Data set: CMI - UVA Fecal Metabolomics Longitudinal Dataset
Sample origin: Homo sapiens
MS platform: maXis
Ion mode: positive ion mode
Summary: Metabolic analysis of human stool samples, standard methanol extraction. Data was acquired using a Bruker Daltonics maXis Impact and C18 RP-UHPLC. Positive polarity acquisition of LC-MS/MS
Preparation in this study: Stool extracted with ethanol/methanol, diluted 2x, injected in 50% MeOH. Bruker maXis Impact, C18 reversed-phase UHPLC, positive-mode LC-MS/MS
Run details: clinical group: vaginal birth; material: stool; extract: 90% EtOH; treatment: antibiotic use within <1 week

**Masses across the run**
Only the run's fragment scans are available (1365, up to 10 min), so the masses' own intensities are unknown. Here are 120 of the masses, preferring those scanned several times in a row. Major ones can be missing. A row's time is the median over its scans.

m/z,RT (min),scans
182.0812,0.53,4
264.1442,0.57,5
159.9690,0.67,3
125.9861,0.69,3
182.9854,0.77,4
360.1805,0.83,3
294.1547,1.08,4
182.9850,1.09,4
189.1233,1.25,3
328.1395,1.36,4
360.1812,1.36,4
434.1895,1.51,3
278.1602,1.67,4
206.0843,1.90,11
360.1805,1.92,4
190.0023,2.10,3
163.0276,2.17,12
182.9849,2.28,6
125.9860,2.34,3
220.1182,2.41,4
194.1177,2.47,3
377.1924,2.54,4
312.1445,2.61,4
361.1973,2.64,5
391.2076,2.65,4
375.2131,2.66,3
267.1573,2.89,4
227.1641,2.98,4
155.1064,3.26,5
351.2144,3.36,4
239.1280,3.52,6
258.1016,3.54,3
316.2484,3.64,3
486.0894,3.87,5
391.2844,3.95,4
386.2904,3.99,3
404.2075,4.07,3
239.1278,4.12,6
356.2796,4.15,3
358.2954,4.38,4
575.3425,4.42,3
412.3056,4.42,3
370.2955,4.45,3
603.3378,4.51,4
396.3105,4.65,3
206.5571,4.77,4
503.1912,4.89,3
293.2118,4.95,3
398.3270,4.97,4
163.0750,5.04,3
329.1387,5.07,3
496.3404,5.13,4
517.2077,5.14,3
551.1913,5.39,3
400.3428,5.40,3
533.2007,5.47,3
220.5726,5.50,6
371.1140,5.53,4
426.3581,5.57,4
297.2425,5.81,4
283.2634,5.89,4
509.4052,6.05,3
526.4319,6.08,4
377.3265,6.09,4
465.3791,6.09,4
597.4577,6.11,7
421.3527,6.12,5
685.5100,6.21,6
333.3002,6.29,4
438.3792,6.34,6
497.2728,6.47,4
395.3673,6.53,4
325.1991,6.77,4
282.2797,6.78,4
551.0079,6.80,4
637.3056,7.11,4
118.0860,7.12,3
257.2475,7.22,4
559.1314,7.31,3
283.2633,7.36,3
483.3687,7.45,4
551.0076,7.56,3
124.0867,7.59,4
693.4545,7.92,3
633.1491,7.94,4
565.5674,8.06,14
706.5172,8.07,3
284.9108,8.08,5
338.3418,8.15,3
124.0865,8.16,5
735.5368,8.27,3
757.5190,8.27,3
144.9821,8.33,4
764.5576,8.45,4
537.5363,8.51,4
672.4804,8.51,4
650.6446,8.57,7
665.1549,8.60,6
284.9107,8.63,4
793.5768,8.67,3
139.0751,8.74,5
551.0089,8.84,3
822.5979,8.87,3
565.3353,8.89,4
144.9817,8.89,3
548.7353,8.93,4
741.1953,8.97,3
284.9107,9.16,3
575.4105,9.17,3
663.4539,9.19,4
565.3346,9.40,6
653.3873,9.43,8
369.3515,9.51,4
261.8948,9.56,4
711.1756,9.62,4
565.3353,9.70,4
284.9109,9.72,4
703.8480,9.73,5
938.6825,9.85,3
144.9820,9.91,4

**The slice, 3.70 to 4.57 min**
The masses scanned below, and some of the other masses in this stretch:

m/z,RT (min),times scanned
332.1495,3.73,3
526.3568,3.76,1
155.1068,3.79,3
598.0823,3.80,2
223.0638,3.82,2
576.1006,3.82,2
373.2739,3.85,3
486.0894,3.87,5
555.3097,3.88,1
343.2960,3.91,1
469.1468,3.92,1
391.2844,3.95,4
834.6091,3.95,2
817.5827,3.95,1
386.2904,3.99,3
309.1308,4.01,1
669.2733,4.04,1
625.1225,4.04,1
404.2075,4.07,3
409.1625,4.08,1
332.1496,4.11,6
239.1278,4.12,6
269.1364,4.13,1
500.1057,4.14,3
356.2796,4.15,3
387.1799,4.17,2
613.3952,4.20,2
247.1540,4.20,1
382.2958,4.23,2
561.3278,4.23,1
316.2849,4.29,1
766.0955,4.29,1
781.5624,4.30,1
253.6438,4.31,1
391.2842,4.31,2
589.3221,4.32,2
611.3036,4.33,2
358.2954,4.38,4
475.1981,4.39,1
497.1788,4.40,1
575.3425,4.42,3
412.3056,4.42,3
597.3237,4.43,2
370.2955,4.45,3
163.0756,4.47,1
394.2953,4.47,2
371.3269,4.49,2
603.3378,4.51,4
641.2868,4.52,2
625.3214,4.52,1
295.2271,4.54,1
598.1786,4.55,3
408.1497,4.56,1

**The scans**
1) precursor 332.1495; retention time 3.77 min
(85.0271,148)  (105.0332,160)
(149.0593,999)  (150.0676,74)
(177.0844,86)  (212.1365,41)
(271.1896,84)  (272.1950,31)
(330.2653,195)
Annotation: The ion is C18H22NO5+.
Peak assignments: 105.0332 C7H5O+ | 149.0593 C9H9O2+

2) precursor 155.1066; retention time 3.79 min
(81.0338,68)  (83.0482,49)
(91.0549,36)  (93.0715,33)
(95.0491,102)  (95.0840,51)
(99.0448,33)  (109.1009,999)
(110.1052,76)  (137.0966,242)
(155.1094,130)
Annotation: Likely formula C9H14O2 ([M+H]+, ion C9H15O2+).
Peak assignments: 81.0338 C5H5O+ | 83.0482 C5H7O+ | 95.0491 C6H7O+ | 109.1009 C8H13+ | 137.0966 C9H13O+
Structure candidates for C9H14O2 [M+H]+, most likely first: 2-nonen-4-olide, CCCCCC1C=CC(=O)O1: 43% | 2-butan-2-yl-2,3-dihydropyran-6-one, CCC(C)C1CC=CC(=O)O1: 5% | 2-butyl-3-methyl-2H-furan-5-one, CCCCC1OC(=O)C=C1C: 3% | none of these: 49%

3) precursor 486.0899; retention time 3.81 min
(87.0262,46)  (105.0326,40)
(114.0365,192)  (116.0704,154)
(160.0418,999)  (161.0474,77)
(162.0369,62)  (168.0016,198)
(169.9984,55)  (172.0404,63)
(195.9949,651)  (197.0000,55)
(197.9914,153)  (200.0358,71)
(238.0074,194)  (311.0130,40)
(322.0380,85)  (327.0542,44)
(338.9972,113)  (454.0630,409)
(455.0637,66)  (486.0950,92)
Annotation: Likely formula C20H21ClFN3O6S ([M+H]+, ion C20H22ClFN3O6S+). Likely class: Carboxylic acids and derivatives.
Peak assignments: 87.0262 C4H7S+ | 105.0326 C7H5O+ | 114.0365 C5H8NS+ | 116.0704 C5H10NO2+ | 160.0418 C6H10NO2S+ | 162.0369 C9H8NS+ | 172.0404 C7H7FNO3+ | 197.9914 C3H5ClN3O5+ | 200.0358 C8H7FNO4+ | 327.0542 C14H13ClFN2O4+ | 454.0630 C19H18ClFN3O5S+ | 486.0950 C20H22ClFN3O6S+ precursor
Structure candidates for C20H21ClFN3O6S [M+H]+, most likely first: COC(=O)C(NC(=O)c1c(-c2c(F)cccc2Cl)noc1C)C1NC(C(=O)O)C(C)(C)S1: 49% | none of these: 51%

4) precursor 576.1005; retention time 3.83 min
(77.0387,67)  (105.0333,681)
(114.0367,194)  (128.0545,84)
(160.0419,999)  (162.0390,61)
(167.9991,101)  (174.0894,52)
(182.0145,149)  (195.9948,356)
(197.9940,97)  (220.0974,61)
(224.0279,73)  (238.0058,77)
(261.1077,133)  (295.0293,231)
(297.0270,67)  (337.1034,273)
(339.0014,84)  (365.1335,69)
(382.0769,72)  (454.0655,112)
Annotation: By mass alone: 77.0387 C6H5+.

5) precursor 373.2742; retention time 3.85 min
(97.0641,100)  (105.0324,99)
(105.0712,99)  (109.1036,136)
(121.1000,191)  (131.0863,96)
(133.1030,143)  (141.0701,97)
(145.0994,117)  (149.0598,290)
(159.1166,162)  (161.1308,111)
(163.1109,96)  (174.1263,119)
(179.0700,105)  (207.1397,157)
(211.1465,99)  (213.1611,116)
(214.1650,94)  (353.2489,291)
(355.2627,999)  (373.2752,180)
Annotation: The ion is C24H37O3+.
Peak assignments: 97.0641 C6H9O+ | 131.0863 C10H11+ | 141.0701 C11H9+ | 149.0598 C9H9O2+ | 159.1166 C12H15+ | 163.1109 C11H15O+ | 179.0700 C10H11O3+ | 355.2627 C24H35O2+ | 373.2752 C24H37O3+ precursor

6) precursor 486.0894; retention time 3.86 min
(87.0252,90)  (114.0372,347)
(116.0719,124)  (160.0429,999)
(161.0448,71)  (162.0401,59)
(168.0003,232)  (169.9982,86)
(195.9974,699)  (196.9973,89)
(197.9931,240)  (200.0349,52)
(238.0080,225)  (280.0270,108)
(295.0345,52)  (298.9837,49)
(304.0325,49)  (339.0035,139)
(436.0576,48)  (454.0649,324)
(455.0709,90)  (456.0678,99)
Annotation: Likely formula C20H21ClFN3O6S ([M+H]+, ion C20H22ClFN3O6S+). Likely class: Carboxylic acids and derivatives.
Peak assignments: 114.0372 C5H8NS+ | 160.0429 C6H10NO2S+ | 162.0401 C5H8NO5+ | 168.0003 C8H4ClFN+ | 339.0035 C19H9ClFOS+ | 454.0649 C19H18ClFN3O5S+
Structure candidates for C20H21ClFN3O6S [M+H]+, most likely first: COC(=O)C(NC(=O)c1c(-c2c(F)cccc2Cl)noc1C)C1NC(C(=O)O)C(C)(C)S1: 49% | none of these: 51%

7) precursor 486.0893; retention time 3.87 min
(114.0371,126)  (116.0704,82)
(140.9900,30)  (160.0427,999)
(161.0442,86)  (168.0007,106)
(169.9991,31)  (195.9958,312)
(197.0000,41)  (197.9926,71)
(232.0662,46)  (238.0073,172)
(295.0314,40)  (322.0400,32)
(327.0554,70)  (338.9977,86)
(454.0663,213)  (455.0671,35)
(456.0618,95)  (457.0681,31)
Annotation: Likely formula C20H21ClFN3O6S ([M+H]+, ion C20H22ClFN3O6S+). Likely class: Carboxylic acids and derivatives.
Peak assignments: 114.0371 C5H8NS+ | 116.0704 C5H10NO2+ | 160.0427 C6H10NO2S+ | 168.0007 C8H4ClFN+ | 232.0662 C9H15ClN3S+ | 327.0554 C14H16ClN2O3S+
Structure candidates for C20H21ClFN3O6S [M+H]+, most likely first: COC(=O)C(NC(=O)c1c(-c2c(F)cccc2Cl)noc1C)C1NC(C(=O)O)C(C)(C)S1: 49% | none of these: 51%

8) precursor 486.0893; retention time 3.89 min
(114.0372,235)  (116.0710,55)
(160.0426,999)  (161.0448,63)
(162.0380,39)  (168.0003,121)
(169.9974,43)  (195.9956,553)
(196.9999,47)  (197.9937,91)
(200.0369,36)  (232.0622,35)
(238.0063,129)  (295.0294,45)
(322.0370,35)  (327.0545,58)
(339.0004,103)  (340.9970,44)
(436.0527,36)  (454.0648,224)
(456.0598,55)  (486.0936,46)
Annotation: Likely formula C20H21ClFN3O6S ([M+H]+, ion C20H22ClFN3O6S+). Likely class: Carboxylic acids and derivatives.
Peak assignments: 114.0372 C5H8NS+ | 116.0710 C5H10NO2+ | 160.0426 C6H10NO2S+ | 168.0003 C8H4ClFN+ | 295.0294 C13H12ClN2O2S+ | 327.0545 C14H13ClFN2O4+ | 339.0004 C14H9ClFN2O3S+ | 340.9970 C13H7ClFN2O6+ | 454.0648 C19H18ClFN3O5S+ | 486.0936 C20H22ClFN3O6S+ precursor
Structure candidates for C20H21ClFN3O6S [M+H]+, most likely first: COC(=O)C(NC(=O)c1c(-c2c(F)cccc2Cl)noc1C)C1NC(C(=O)O)C(C)(C)S1: 49% | none of these: 51%

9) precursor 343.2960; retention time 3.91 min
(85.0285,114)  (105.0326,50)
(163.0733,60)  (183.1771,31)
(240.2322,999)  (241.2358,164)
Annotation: By mass alone: 85.0285 C4H5O2+. Formula candidates: C19H39N2O3+ 0.29. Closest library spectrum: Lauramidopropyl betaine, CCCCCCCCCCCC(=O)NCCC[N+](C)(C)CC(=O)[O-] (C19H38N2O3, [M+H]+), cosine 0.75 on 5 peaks; too weak to name it.

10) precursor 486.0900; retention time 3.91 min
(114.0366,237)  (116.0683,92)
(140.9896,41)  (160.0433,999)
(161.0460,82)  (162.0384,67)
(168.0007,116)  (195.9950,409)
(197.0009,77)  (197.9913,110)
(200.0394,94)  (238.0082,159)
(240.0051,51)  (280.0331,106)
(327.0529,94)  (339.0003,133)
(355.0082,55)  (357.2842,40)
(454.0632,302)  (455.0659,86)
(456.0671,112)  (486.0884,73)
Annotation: Likely formula C20H21ClFN3O6S ([M+H]+, ion C20H22ClFN3O6S+). Likely class: Carboxylic acids and derivatives.
Peak assignments: 114.0366 C5H8NS+ | 140.9896 C7H3ClF+ | 160.0433 C6H10NO2S+ | 162.0384 C6H9FNOS+ | 168.0007 C8H4ClFN+ | 197.9913 C3H5ClN3O5+ | 339.0003 C14H9ClFN2O3S+ | 454.0632 C19H18ClFN3O5S+ | 486.0884 C20H22ClFN3O6S+ precursor
Structure candidates for C20H21ClFN3O6S [M+H]+, most likely first: COC(=O)C(NC(=O)c1c(-c2c(F)cccc2Cl)noc1C)C1NC(C(=O)O)C(C)(C)S1: 49% | none of these: 51%

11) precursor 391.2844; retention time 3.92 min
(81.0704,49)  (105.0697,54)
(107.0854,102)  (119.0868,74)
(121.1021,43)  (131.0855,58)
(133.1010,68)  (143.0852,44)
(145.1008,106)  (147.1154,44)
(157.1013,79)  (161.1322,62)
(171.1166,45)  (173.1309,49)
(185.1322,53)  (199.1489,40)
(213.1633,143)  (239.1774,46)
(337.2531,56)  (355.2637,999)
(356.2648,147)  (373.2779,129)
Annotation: The ion is C24H39O4+.
Peak assignments: 81.0704 C6H9+ | 105.0697 C8H9+ | 107.0854 C8H11+ | 131.0855 C10H11+ | 133.1010 C10H13+ | 143.0852 C11H11+ | 145.1008 C11H13+ | 157.1013 C12H13+ | 161.1322 C12H17+ | 171.1166 C13H15+ | 185.1322 C14H17+ | 213.1633 C16H21+ | 337.2531 C24H33O+ | 355.2637 C24H35O2+

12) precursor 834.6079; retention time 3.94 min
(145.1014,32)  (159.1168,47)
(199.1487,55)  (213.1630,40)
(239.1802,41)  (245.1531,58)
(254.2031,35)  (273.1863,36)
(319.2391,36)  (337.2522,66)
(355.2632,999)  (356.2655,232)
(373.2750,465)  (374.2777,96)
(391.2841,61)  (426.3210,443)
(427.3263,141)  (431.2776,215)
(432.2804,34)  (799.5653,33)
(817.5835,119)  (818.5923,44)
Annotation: The ion is C48H84NO10+.
Peak assignments: 159.1168 C12H15+ | 199.1487 C15H19+ | 245.1531 C16H21O2+ | 337.2522 C24H33O+ | 355.2632 C24H35O2+ | 373.2750 C24H37O3+ | 391.2841 C24H39O4+ | 426.3210 C24H44NO5+ | 431.2776 C26H39O5+ | 817.5835 C48H81O10+

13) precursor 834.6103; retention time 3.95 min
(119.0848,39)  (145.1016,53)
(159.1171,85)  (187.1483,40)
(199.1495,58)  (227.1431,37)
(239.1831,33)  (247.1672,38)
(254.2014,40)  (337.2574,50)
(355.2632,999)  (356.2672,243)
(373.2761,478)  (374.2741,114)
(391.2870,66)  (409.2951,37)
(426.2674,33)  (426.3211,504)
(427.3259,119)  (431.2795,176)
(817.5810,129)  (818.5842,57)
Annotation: The ion is C48H84NO10+. Likely class: Steroids and steroid derivatives.
Peak assignments: 145.1016 C11H13+ | 159.1171 C12H15+ | 187.1483 C14H19+ | 337.2574 C17H37O6+ | 355.2632 C24H35O2+ | 373.2761 C27H35N+• | 426.3211 C24H44NO5+ | 431.2795 C26H39O5+ | 817.5810 C48H81O10+

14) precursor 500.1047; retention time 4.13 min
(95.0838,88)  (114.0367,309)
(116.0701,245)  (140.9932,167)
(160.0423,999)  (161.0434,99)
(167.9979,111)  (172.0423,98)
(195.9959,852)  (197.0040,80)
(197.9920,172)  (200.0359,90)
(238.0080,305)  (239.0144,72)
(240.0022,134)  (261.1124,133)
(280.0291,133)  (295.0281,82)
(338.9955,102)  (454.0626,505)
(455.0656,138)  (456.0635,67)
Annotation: Precursor loses C2H6O to 454.0626. By mass alone: 116.0701 C5H10NO2+.

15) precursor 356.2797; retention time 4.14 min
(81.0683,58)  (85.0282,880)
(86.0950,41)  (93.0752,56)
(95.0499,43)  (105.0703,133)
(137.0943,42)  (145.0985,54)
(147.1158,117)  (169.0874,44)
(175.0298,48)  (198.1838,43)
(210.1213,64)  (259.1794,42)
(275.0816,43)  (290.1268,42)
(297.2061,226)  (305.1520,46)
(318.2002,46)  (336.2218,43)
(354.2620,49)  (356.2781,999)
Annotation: The ion is C20H38NO4+.
Peak assignments: 85.0282 C4H5O2+ | 95.0499 C6H7O+ | 105.0703 C8H9+ | 147.1158 C11H15+ | 297.2061 C17H29O4+ | 356.2781 C20H38NO4+ precursor

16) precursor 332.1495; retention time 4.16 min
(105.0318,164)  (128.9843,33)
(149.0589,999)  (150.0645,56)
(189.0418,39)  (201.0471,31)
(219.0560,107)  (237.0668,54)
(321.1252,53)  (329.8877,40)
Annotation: The ion is C18H22NO5+.
Peak assignments: 149.0589 C9H9O2+

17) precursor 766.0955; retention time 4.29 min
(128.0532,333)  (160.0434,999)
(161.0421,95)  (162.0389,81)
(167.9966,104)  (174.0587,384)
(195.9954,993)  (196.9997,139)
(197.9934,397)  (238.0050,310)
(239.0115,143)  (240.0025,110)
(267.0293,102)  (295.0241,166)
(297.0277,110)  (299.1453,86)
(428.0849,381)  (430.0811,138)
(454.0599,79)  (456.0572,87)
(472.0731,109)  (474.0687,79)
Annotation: Tentative composition C32H28Cl2F2N5O9S+. Likely class: Carboxylic acids and derivatives.
Peak assignments: 128.0532 C6H10NS+
Structure candidates for C32H27Cl2F2N5O9S [M+H]+, most likely first: Cc1onc(-c2c(F)cccc2Cl)c1C(=O)NCC(=O)N1C(C(NC(=O)c2c(-c3c(F)cccc3Cl)noc2C)C(=O)O)SC(C)(C)C1C(=O)O: 38% | Cc1onc(-c2c(F)cccc2Cl)c1C(=O)NCC(=O)SC(C)(C)C(NC=C(NC(=O)c1c(-c2c(F)cccc2Cl)noc1C)C(=O)O)C(=O)O: 5% | none of these: 57%

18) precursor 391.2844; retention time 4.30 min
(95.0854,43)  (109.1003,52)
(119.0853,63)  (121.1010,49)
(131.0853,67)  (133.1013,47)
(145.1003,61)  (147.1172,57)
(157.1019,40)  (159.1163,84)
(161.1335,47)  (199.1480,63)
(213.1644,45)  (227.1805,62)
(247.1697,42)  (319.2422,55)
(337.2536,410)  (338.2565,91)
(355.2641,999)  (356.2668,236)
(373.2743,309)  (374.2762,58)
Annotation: The ion is C24H39O4+. Likely class: Steroids and steroid derivatives. May be an in-source fragment.
Peak assignments: 95.0854 C7H11+ | 109.1003 C8H13+ | 119.0853 C9H11+ | 121.1010 C9H13+ | 131.0853 C10H11+ | 133.1013 C10H13+ | 145.1003 C11H13+ | 147.1172 C11H15+ | 159.1163 C12H15+ | 199.1480 C15H19+ | 213.1644 C16H21+ | 247.1697 C16H23O2+ | 319.2422 C24H31+ | 337.2536 C24H33O+ | 355.2641 C24H35O2+ | 373.2743 C24H37O3+

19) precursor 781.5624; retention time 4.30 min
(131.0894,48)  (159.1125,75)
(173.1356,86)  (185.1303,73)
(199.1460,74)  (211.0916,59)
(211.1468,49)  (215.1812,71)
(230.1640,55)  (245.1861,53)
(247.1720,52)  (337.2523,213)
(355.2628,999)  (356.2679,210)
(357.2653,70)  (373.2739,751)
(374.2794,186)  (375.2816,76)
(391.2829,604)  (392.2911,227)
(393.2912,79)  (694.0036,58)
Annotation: The ion is C48H77O8+. Likely class: Steroids and steroid derivatives.
Peak assignments: 337.2523 C24H33O+ | 355.2628 C24H35O2+ | 373.2739 C24H37O3+ | 391.2829 C24H39O4+ | 392.2911 C24H40O4+•

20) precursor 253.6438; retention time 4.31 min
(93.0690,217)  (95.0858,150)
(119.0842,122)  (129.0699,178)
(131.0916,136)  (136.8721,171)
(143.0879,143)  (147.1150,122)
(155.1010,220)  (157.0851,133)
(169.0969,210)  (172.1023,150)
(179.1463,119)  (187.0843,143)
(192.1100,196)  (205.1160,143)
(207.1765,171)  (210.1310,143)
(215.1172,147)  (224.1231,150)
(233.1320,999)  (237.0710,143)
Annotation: No annotation.

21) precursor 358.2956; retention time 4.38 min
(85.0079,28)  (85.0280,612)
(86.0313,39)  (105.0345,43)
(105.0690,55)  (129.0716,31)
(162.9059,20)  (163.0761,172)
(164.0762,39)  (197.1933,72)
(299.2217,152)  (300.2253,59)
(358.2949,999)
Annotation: acylcarnitine; CAR 13:0; C20H39NO4; [M+H]+.
Peak assignments: 85.0280 C4H5O2+ | 105.0690 C8H9+ | 163.0761 C10H11O2+ | 299.2217 C17H31O4+ | 358.2949 C20H40NO4+ precursor

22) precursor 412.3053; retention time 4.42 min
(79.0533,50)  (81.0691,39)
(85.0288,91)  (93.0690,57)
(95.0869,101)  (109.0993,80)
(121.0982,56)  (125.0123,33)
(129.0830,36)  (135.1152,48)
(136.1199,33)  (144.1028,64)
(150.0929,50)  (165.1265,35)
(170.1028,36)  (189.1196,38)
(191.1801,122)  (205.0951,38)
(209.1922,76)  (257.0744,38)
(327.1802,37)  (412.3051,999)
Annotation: CAR 16:2;O, C23H41NO5, [M+H]+; acylcarnitine by its class-specific fragments.
Peak assignments: 79.0533 C6H7+ | 81.0691 C6H9+ | 85.0288 C4H5O2+ | 93.0690 C7H9+ | 165.1265 C11H17O+ | 191.1801 C14H23+ | 412.3051 C23H42NO5+ precursor

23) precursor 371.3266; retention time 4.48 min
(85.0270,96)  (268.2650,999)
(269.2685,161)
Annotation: Tentative composition C21H43N2O3+. The call may need more than this one scan.

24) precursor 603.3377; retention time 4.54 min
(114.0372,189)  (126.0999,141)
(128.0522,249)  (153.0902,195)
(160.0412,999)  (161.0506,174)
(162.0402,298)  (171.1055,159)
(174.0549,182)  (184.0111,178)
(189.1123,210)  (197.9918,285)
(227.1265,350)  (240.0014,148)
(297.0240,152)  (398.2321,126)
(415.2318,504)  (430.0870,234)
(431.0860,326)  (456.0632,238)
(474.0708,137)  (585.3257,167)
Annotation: The ion is C30H51O12+. A better scan would help confirm this. Some main peaks are unassigned, so the spectrum may be mixed.

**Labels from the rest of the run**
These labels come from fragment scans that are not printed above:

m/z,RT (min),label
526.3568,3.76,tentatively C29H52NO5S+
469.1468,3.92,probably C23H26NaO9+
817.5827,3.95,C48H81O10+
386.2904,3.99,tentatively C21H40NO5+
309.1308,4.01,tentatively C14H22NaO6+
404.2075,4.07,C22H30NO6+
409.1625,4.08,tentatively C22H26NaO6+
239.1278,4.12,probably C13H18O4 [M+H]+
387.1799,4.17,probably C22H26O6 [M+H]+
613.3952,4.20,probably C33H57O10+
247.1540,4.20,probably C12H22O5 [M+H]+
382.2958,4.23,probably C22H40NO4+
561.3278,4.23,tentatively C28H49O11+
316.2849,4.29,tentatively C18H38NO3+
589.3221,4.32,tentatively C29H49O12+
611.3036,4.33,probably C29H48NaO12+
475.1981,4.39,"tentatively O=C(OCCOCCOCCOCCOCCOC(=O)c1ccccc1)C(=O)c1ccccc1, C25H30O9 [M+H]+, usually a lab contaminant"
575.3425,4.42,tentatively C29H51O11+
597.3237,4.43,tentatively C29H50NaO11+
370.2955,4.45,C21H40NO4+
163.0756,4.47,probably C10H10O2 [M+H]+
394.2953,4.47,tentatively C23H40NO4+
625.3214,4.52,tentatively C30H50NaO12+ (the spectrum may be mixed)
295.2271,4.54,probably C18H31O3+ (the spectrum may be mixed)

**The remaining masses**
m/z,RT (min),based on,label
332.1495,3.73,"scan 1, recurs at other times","C18H22NO5+ (perhaps background, or a peak's tail)"
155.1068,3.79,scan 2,probably C9H14O2 [M+H]+
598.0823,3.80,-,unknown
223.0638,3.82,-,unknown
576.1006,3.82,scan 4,unknown
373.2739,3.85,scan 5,C24H37O3+
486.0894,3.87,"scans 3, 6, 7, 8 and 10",probably C20H21ClFN3O6S [M+H]+
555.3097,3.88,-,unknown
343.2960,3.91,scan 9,unknown
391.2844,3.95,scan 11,C24H39O4+
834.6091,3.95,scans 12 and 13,C48H84NO10+
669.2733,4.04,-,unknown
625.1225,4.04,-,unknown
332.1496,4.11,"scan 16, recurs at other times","C18H22NO5+ (perhaps background, or a peak's tail)"
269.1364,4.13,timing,probably [M+Na]+ of the molecule that gives 247.1540 (C12H22O5)
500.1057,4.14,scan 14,unknown
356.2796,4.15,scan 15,C20H38NO4+
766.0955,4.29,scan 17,tentatively C32H28Cl2F2N5O9S+
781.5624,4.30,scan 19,C48H77O8+
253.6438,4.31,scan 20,unknown
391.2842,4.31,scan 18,C24H39O4+
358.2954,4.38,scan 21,"CAR 13:0, C20H39NO4 [M+H]+"
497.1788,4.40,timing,"probably [M+Na]+ of the molecule that gives 475.1981 (C25H30O9), usually a lab contaminant"
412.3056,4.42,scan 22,"CAR 16:2;O, C23H41NO5 [M+H]+"
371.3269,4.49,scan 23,tentatively C21H43N2O3+
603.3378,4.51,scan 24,probably C30H51O12+ (the spectrum may be mixed)
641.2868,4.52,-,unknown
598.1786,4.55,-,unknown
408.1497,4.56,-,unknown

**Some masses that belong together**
- At 4.20 min, 2 masses probably come from one molecule, C12H22O5: 247.1540 [M+H]+ and 269.1364 [M+Na]+.
- At 4.39 min, 2 masses probably come from one molecule, tentatively O=C(OCCOCCOCCOCCOCCOC(=O)c1ccccc1)C(=O)c1ccccc1 (C25H30O9), usually a lab contaminant: 475.1981 [M+H]+ and 497.1788 [M+Na]+.